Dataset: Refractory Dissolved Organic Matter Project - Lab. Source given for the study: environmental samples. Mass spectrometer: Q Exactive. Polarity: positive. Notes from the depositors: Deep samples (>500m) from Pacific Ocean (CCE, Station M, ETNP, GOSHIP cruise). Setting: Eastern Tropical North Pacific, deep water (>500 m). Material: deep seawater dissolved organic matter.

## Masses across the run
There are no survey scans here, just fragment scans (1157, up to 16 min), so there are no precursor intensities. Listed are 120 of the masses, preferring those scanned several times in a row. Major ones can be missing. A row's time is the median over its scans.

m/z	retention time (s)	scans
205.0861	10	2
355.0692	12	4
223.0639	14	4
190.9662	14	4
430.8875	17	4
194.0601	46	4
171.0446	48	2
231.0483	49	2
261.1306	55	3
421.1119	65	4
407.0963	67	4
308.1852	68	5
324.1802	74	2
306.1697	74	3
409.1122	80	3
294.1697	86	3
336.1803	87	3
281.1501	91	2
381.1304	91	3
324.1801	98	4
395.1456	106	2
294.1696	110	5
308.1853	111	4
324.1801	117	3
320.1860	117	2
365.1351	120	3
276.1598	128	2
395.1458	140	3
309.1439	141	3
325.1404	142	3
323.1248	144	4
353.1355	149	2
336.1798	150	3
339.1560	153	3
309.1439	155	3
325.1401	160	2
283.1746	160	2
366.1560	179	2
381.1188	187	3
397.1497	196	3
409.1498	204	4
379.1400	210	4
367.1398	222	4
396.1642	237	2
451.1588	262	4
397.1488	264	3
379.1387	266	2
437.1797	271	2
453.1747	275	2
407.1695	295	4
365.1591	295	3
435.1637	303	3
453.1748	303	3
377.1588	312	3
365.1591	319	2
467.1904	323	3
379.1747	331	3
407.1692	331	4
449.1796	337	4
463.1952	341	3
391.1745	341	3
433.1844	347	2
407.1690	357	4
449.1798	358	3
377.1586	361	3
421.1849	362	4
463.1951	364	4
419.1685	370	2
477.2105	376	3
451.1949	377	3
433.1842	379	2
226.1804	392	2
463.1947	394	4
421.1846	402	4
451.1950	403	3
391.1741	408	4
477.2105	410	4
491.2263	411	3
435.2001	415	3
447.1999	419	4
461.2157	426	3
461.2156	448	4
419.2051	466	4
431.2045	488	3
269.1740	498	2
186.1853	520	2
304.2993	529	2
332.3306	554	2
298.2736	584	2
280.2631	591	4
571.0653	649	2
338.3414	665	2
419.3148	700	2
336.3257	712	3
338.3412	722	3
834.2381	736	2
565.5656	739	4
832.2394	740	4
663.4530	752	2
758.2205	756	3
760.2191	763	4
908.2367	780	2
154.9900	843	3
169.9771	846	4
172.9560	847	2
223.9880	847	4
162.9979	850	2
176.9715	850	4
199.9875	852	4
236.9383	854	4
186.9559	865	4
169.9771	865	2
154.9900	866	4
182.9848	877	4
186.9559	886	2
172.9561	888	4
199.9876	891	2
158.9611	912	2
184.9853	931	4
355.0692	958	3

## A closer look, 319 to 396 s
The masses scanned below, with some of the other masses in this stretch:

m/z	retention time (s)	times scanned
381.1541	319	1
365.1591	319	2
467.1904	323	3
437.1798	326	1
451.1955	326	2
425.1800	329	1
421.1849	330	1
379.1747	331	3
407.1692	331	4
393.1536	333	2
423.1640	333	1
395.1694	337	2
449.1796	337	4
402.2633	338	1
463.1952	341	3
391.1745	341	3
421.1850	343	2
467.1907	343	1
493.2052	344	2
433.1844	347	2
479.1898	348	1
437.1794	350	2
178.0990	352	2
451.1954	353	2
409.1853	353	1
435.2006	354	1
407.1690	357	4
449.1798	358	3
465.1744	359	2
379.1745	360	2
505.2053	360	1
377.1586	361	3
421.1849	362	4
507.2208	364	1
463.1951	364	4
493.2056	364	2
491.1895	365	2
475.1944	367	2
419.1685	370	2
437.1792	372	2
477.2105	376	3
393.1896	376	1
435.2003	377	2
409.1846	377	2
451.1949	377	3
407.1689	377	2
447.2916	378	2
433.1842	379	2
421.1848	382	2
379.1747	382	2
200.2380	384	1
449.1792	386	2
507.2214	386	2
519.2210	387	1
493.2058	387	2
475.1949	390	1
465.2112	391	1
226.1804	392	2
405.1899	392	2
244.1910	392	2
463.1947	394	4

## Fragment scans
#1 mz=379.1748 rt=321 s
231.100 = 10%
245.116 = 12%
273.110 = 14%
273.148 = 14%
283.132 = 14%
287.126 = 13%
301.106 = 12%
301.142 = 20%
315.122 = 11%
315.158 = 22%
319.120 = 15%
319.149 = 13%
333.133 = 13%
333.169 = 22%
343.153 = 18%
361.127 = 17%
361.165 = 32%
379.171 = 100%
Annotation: Neutral losses: 2 H2O to 343.153, CH2O2 to 333.169, C2H6O to 333.133, CH2O2 + H2O to 315.158.

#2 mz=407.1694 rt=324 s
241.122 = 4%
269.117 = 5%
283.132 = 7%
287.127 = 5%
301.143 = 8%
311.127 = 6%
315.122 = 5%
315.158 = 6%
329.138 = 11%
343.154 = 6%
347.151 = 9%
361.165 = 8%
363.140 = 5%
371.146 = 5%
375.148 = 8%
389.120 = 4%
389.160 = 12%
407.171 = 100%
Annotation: Likely formula C21H26O8 ([M+H]+, ion C21H27O8+). (p = 0.86).
Assigned peaks: 407.171 = C21H27O8+ precursor; 343.154 = C20H23O5+ loss of CH2O2 + H2O; 329.138 = C19H21O5+ loss of C2H6O3; 315.158 = C19H23O4+ loss of C2H4O4; 315.122 = C18H19O5+ loss of C3H8O3; 311.127 = C19H19O4+; 301.143 = C18H21O4+ loss of C3H6O4; 287.127 = C17H19O4+ loss of C4H8O4; 283.132 = C18H19O3+ loss of C3H8O5; 269.117 = C17H17O3+ loss of C4H10O5; 241.122 = C16H17O2+ loss of C5H10O6

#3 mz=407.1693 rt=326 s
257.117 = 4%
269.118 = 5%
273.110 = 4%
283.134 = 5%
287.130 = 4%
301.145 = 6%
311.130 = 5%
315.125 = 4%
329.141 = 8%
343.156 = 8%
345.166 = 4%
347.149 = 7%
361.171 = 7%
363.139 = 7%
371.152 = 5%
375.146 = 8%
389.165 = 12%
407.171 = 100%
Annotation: Best ion formula, uncertain: C21H27O8+. This scan alone may not settle the call.

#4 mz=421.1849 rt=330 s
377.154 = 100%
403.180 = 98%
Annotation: Ion formula C22H29O8+; adduct and structure open. This scan alone may not settle the call.

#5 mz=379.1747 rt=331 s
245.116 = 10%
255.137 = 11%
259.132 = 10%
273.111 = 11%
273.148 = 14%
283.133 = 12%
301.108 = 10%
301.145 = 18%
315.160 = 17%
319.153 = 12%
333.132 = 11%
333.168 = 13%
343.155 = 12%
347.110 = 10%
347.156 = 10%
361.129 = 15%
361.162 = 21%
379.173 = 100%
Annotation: Likely formula C20H26O7 ([M+H]+, ion C20H27O7+). (p = 0.92).
Assigned peaks: 379.173 = C20H27O7+ precursor; 361.162 = C20H25O6+ loss of H2O; 333.168 = C19H25O5+ loss of CH2O2; 333.132 = C18H21O6+ loss of C2H6O; 319.153 = C18H23O5+ loss of C2H4O2; 283.133 = C18H19O3+; 273.148 = C17H21O3+ loss of C3H6O4; 273.111 = C16H17O4+ loss of C4H10O3; 259.132 = C16H19O3+ loss of C4H8O4; 255.137 = C17H19O2+ loss of C3H8O5; 245.116 = C15H17O3+ loss of C5H10O4

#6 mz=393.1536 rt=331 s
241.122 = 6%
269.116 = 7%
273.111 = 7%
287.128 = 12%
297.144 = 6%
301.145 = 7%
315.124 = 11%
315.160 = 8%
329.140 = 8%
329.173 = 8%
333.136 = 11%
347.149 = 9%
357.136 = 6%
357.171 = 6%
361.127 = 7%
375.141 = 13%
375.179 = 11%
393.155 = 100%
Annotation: Best ion formula, uncertain: C20H25O8+. This scan alone may not settle the call.

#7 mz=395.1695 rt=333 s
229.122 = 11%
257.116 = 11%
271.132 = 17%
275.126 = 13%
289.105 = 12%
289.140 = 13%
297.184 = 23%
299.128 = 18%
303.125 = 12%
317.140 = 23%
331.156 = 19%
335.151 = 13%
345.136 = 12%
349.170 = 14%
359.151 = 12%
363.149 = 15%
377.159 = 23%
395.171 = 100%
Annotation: Ion formula C20H27O8+; adduct and structure open. This scan alone may not settle the call.

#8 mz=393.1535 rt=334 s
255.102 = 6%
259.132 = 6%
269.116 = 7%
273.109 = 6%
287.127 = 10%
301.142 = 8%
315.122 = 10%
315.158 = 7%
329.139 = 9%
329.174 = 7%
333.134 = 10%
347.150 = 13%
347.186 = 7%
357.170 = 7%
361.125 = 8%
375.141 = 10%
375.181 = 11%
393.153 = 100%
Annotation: Likely formula C20H24O8 ([M+H]+, ion C20H25O8+). (p = 0.87).
Assigned peaks: 393.153 = C20H25O8+ precursor; 375.141 = C20H23O7+ loss of H2O; 361.125 = C19H21O7+ loss of CH4O; 329.139 = C19H21O5+ loss of CH2O2 + H2O; 315.158 = C19H23O4+ loss of CH2O4; 315.122 = C18H19O5+ loss of C2H6O3; 301.142 = C18H21O4+ loss of C2H4O4; 287.127 = C17H19O4+ loss of C3H6O4; 269.116 = C17H17O3+ loss of C3H8O5; 259.132 = C16H19O3+ loss of C4H6O5; 255.102 = C16H15O3+ loss of C4H10O5

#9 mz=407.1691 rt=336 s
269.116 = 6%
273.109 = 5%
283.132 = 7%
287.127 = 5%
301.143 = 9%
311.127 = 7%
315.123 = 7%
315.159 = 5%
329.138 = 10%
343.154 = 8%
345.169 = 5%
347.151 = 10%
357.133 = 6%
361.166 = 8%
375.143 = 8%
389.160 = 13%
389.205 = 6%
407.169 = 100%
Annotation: Likely formula C21H26O8 ([M+H]+, ion C21H27O8+). (p = 0.85).
Assigned peaks: 407.169 = C21H27O8+ precursor; 375.143 = C20H23O7+ loss of CH4O; 357.133 = C20H21O6+; 345.169 = C20H25O5+ loss of CH2O3; 343.154 = C20H23O5+ loss of CH2O2 + H2O; 329.138 = C19H21O5+ loss of C2H6O3; 315.159 = C19H23O4+ loss of C2H4O4; 311.127 = C19H19O4+; 301.143 = C18H21O4+ loss of C3H6O4; 287.127 = C17H19O4+ loss of C4H8O4; 283.132 = C18H19O3+ loss of C3H8O5; 269.116 = C17H17O3+ loss of C4H10O5

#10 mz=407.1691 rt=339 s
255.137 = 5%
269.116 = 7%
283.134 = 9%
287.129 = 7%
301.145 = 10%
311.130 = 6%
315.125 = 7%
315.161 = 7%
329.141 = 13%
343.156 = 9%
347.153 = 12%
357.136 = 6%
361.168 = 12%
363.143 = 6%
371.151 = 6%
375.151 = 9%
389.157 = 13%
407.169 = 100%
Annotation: Best ion formula, uncertain: C21H27O8+. This scan alone may not settle the call.

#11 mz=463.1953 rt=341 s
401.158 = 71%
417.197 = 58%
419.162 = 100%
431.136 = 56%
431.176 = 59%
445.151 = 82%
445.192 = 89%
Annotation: Ion formula C24H31O9+; adduct and structure open. This scan alone may not settle the call.

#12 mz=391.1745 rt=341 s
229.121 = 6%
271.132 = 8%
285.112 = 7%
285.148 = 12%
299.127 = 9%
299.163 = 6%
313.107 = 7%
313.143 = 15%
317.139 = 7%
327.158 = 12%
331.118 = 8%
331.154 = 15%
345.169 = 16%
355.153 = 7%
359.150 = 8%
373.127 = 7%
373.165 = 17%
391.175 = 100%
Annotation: Likely formula C21H26O7 ([M+H]+, ion C21H27O7+). (p = 0.94).
Assigned peaks: 391.175 = C21H27O7+ precursor; 355.153 = C21H23O5+ loss of 2 H2O; 345.169 = C20H25O5+ loss of CH2O2; 327.158 = C20H23O4+ loss of CH2O2 + H2O; 317.139 = C18H21O5+ loss of C3H6O2; 313.143 = C19H21O4+ loss of C2H6O3; 313.107 = C18H17O5+; 299.163 = C19H23O3+ loss of C2H4O4; 299.127 = C18H19O4+ loss of C3H8O3; 285.148 = C18H21O3+ loss of C3H6O4; 271.132 = C17H19O3+ loss of C4H8O4; 229.121 = C15H17O2+ loss of C6H10O5

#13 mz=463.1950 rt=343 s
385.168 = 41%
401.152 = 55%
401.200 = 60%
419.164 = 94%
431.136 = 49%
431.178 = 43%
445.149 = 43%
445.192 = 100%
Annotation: Ion formula C24H31O9+; adduct and structure open. This scan alone may not settle the call.

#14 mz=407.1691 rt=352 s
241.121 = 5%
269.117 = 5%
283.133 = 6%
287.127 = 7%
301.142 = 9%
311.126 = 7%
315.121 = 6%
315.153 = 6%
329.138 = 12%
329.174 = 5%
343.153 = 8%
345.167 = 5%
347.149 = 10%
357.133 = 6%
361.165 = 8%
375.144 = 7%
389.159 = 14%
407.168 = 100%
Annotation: Ion formula C21H27O8+; adduct and structure open. (p = 0.94).
Assigned peaks: 407.168 = C21H27O8+ precursor; 389.159 = C21H25O7+ loss of H2O; 375.144 = C20H23O7+ loss of CH4O; 357.133 = C20H21O6+; 347.149 = C19H23O6+ loss of C2H4O2; 345.167 = C20H25O5+ loss of CH2O3; 343.153 = C20H23O5+ loss of CH2O2 + H2O; 329.174 = C20H25O4+ loss of CH2O4; 329.138 = C19H21O5+ loss of C2H6O3; 315.121 = C18H19O5+ loss of C3H8O3; 311.126 = C19H19O4+; 301.142 = C18H21O4+ loss of C3H6O4; 287.127 = C17H19O4+ loss of C4H8O4; 283.133 = C18H19O3+ loss of C3H8O5; 269.117 = C17H17O3+ loss of C4H10O5; 241.121 = C16H17O2+ loss of C5H10O6

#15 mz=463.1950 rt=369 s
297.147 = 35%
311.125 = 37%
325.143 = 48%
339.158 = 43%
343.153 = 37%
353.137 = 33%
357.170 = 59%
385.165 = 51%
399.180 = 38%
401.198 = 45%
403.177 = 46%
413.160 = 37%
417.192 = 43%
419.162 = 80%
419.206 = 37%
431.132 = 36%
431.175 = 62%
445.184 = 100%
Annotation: Neutral losses: H2O to 445.184, CO2 to 419.206.

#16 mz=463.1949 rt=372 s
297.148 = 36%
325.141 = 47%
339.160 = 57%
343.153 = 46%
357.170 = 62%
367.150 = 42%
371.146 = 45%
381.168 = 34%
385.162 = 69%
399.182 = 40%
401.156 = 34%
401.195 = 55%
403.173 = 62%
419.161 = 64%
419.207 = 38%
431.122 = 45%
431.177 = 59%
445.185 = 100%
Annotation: Neutral losses: C2H4O2 to 403.173.

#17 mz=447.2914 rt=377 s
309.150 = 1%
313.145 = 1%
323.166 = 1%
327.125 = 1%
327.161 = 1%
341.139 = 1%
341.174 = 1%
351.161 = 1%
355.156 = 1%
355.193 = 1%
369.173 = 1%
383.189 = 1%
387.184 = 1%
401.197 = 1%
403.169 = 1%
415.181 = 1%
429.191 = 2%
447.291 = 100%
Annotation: Ion formula C21H44NaO8+; adduct and structure open. This ion alone may not settle the call.

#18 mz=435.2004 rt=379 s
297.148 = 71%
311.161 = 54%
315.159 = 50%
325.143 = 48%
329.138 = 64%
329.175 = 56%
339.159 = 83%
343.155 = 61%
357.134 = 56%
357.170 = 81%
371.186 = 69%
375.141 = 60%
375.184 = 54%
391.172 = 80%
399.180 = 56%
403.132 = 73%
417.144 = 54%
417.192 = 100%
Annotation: Ion formula C23H31O8+; adduct and structure open. This scan alone may not settle the call.

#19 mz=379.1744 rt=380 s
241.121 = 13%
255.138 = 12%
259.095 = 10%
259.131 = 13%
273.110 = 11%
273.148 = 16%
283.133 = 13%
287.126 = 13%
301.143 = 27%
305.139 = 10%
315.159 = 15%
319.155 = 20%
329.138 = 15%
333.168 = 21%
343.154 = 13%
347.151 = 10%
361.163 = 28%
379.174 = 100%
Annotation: Likely formula C20H26O7 ([M+H]+, ion C20H27O7+). (p = 0.89).
Assigned peaks: 379.174 = C20H27O7+ precursor; 361.163 = C20H25O6+ loss of H2O; 343.154 = C20H23O5+ loss of 2 H2O; 333.168 = C19H25O5+ loss of CH2O2; 329.138 = C19H21O5+; 315.159 = C19H23O4+ loss of CH2O2 + H2O; 301.143 = C18H21O4+ loss of C2H6O3; 287.126 = C17H19O4+ loss of C3H8O3; 283.133 = C18H19O3+; 273.148 = C17H21O3+ loss of C3H6O4; 273.110 = C16H17O4+ loss of C4H10O3; 259.131 = C16H19O3+ loss of C4H8O4; 259.095 = C15H15O4+ loss of C5H12O3; 255.138 = C17H19O2+ loss of C3H8O5; 241.121 = C16H17O2+ loss of C4H10O5

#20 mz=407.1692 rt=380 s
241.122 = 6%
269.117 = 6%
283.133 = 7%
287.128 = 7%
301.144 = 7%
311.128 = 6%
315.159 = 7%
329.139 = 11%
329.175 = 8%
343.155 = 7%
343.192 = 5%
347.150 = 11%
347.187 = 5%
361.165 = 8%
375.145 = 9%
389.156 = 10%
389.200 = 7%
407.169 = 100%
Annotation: Ion formula C21H27O8+; adduct and structure open. This scan alone may not settle the call.

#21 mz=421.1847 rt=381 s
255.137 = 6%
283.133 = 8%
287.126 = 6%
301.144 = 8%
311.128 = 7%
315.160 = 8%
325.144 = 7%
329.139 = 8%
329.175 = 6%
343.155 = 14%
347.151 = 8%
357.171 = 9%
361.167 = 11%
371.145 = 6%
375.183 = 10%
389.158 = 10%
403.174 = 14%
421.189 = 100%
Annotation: Neutral losses: H2O to 403.174, CH4O to 389.158. Tentative formulas, best first: C23H25N4O4+ 0.12.

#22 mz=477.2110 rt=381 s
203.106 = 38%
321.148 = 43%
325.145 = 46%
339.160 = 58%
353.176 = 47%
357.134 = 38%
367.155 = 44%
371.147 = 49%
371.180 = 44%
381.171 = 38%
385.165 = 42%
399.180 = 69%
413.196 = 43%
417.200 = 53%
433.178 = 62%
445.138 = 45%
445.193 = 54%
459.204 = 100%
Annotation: Ion formula C25H33O9+; adduct and structure open.

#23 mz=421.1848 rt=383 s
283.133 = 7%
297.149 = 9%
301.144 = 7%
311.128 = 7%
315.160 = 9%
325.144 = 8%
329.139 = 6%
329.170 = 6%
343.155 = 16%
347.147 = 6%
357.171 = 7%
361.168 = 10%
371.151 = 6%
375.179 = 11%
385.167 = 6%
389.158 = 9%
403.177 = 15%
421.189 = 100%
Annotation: Neutral losses: CH4O to 389.158, CH2O2 to 375.179.

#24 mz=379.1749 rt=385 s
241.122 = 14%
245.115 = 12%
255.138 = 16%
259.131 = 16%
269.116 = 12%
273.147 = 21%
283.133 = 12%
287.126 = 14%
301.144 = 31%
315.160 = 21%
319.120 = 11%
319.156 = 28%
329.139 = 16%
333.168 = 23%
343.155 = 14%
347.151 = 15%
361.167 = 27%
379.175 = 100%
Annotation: Likely formula C20H26O7 ([M+H]+, ion C20H27O7+). (p = 0.96).
Assigned peaks: 379.175 = C20H27O7+ precursor; 333.168 = C19H25O5+ loss of CH2O2; 287.126 = C17H19O4+ loss of C3H8O3; 273.147 = C17H21O3+ loss of C3H6O4; 269.116 = C17H17O3+; 259.131 = C16H19O3+ loss of C4H8O4; 255.138 = C17H19O2+ loss of C3H8O5; 245.115 = C15H17O3+ loss of C5H10O4; 241.122 = C16H17O2+ loss of C4H10O5

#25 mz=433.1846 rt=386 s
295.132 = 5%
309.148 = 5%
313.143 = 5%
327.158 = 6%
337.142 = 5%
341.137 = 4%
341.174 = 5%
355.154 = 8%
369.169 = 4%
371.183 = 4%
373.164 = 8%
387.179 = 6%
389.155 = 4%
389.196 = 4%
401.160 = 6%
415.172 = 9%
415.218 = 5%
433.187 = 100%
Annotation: Likely formula C23H28O8 ([M+H]+, ion C23H29O8+). (p = 0.73).
Assigned peaks: 433.187 = C23H29O8+ precursor; 389.196 = C22H29O6+ loss of CO2; 387.179 = C22H27O6+ loss of CH2O2; 373.164 = C21H25O6+ loss of C2H4O2; 371.183 = C22H27O5+ loss of CH2O3; 369.169 = C22H25O5+ loss of CH2O2 + H2O; 355.154 = C21H23O5+ loss of C2H6O3; 341.174 = C21H25O4+ loss of C2H4O4; 341.137 = C20H21O5+ loss of C3H8O3; 337.142 = C21H21O4+; 327.158 = C20H23O4+ loss of C3H6O4; 313.143 = C19H21O4+ loss of C4H8O4; 309.148 = C20H21O3+ loss of C3H8O5; 295.132 = C19H19O3+ loss of C4H10O5

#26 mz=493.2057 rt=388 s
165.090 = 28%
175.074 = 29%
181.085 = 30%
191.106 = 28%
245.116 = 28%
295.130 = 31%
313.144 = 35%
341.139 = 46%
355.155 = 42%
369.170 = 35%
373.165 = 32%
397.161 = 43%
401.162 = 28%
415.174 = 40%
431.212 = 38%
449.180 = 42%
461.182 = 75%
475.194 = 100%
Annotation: Neutral losses: H2O to 475.194.

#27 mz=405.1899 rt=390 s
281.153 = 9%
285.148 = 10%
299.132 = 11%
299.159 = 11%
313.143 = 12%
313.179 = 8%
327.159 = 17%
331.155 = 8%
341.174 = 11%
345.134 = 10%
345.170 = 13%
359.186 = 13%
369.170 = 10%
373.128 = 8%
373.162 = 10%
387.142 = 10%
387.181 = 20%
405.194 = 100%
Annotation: Neutral losses: CH2O2 + H2O to 341.174. Tentative formulas, best first: C23H25N4O3+ 0.12.

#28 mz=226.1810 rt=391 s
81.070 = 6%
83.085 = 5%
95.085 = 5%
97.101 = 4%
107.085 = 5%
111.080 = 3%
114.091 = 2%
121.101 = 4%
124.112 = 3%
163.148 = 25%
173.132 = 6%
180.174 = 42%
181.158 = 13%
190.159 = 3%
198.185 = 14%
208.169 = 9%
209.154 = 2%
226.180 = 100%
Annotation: Ion formula C13H24NO2+; adduct and structure open. (p = 1.00).
Assigned peaks: 226.180 = C13H24NO2+ precursor; 209.154 = C13H21O2+ loss of NH3; 208.169 = C13H22NO+ loss of H2O; 198.185 = C12H24NO+ loss of CO; 190.159 = C13H20N+ loss of 2 H2O; 181.158 = C12H21O+ loss of CH3NO; 180.174 = C12H22N+ loss of CH2O2; 173.132 = C13H17+ loss of 2 H2O + NH3; 163.148 = C12H19+ loss of CH5NO2; 124.112 = C8H14N+ loss of C5H10O2; 121.101 = C9H13+ loss of C4H11NO2; 114.091 = C6H12NO+ loss of C7H12O; 111.080 = C7H11O+ loss of C6H13NO; 107.085 = C8H11+ loss of C5H13NO2; 97.101 = C7H13+ loss of C6H11NO2; 95.085 = C7H11+ loss of C6H13NO2; 83.085 = C6H11+ loss of C7H13NO2; 81.070 = C6H9+ loss of C7H15NO2

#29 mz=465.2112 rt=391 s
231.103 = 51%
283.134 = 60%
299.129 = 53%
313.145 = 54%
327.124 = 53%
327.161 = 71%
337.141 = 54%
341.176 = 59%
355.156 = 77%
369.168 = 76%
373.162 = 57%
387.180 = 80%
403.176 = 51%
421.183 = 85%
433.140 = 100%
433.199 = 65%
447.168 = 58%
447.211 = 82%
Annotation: Best ion formula, uncertain: C24H33O9+. This scan alone may not settle the call.

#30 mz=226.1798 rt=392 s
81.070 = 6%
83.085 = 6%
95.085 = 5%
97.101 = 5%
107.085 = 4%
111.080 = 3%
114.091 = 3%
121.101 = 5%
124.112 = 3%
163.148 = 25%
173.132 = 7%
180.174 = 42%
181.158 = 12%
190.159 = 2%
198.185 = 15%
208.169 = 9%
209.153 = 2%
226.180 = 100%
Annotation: Ion formula C13H24NO2+; adduct and structure open. (p = 1.00).
Possible structures (probability): 13-amino-13-oxotridecanoic acid, NC(=O)CCCCCCCCCCCC(=O)O as [M+H-H2O]+ (in silico) 0.09; azacyclotetradecane-2,14-dione, O=C1CCCCCCCCCCCC(=O)N1 as [M+H]+ 0.03; 12-(methylamino)-12-oxododecanoic acid, CNC(=O)CCCCCCCCCCC(=O)O as [M+H-H2O]+ 0.03; something else 0.85
Assigned peaks: 226.180 = C13H24NO2+ precursor; 209.153 = C13H21O2+ loss of NH3; 208.169 = C13H22NO+ loss of H2O; 198.185 = C12H24NO+ loss of CO; 190.159 = C13H20N+ loss of 2 H2O; 181.158 = C12H21O+ loss of CH3NO; 180.174 = C12H22N+ loss of CH2O2; 173.132 = C13H17+ loss of 2 H2O + NH3; 163.148 = C12H19+ loss of CH5NO2; 124.112 = C8H14N+ loss of C5H10O2; 121.101 = C9H13+ loss of C4H11NO2; 114.091 = C6H12NO+ loss of C7H12O; 111.080 = C7H11O+ loss of C6H13NO; 107.085 = C8H11+ loss of C5H13NO2; 97.101 = C7H13+ loss of C6H11NO2; 95.085 = C7H11+ loss of C6H13NO2; 83.085 = C6H11+ loss of C7H13NO2; 81.070 = C6H9+ loss of C7H15NO2

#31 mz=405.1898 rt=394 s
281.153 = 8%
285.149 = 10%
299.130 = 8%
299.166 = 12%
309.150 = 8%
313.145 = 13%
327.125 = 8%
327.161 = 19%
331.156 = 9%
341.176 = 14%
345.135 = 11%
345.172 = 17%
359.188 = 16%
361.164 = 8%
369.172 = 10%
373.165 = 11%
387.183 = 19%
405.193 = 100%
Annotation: No confident match or formula.

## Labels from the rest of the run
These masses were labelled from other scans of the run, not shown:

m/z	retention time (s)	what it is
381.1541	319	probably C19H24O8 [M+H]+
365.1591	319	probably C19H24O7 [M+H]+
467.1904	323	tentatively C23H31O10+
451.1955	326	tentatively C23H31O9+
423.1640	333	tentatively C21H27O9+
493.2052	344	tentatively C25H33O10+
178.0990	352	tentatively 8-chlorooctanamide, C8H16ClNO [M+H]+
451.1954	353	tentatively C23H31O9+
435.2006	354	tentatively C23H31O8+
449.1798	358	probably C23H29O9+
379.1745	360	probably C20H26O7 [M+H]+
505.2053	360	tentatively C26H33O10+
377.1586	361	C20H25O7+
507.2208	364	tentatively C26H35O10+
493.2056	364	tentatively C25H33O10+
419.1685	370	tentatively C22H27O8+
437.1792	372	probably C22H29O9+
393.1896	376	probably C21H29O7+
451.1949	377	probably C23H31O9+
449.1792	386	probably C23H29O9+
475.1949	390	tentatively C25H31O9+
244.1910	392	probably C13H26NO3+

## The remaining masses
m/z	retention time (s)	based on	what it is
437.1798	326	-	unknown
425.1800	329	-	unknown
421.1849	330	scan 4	probably C22H29O8+
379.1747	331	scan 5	probably C20H26O7 [M+H]+
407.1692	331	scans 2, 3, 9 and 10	probably C21H26O8 [M+H]+
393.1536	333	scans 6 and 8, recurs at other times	probably C20H24O8 [M+H]+ (perhaps background, or a peak's tail)
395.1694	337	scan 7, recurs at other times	probably C20H27O8+ (perhaps background, or a peak's tail)
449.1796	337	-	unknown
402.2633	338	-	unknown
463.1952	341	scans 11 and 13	probably C24H31O9+
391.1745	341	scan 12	probably C21H26O7 [M+H]+
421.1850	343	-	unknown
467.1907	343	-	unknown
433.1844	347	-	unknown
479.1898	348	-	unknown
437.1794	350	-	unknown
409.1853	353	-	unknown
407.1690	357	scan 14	C21H27O8+
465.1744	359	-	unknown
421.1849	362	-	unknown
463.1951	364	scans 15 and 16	unknown
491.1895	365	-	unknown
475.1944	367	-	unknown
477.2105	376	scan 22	probably C25H33O9+
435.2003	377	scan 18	probably C23H31O8+
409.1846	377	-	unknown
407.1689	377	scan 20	probably C21H27O8+
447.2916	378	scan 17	probably C21H44NaO8+
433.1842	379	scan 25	probably C23H28O8 [M+H]+
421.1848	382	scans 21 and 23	unknown
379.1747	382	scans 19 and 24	probably C20H26O7 [M+H]+
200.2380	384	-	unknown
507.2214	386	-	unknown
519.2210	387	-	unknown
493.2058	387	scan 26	unknown
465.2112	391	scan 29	tentatively C24H33O9+
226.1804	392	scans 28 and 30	C13H24NO2+
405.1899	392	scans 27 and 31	unknown
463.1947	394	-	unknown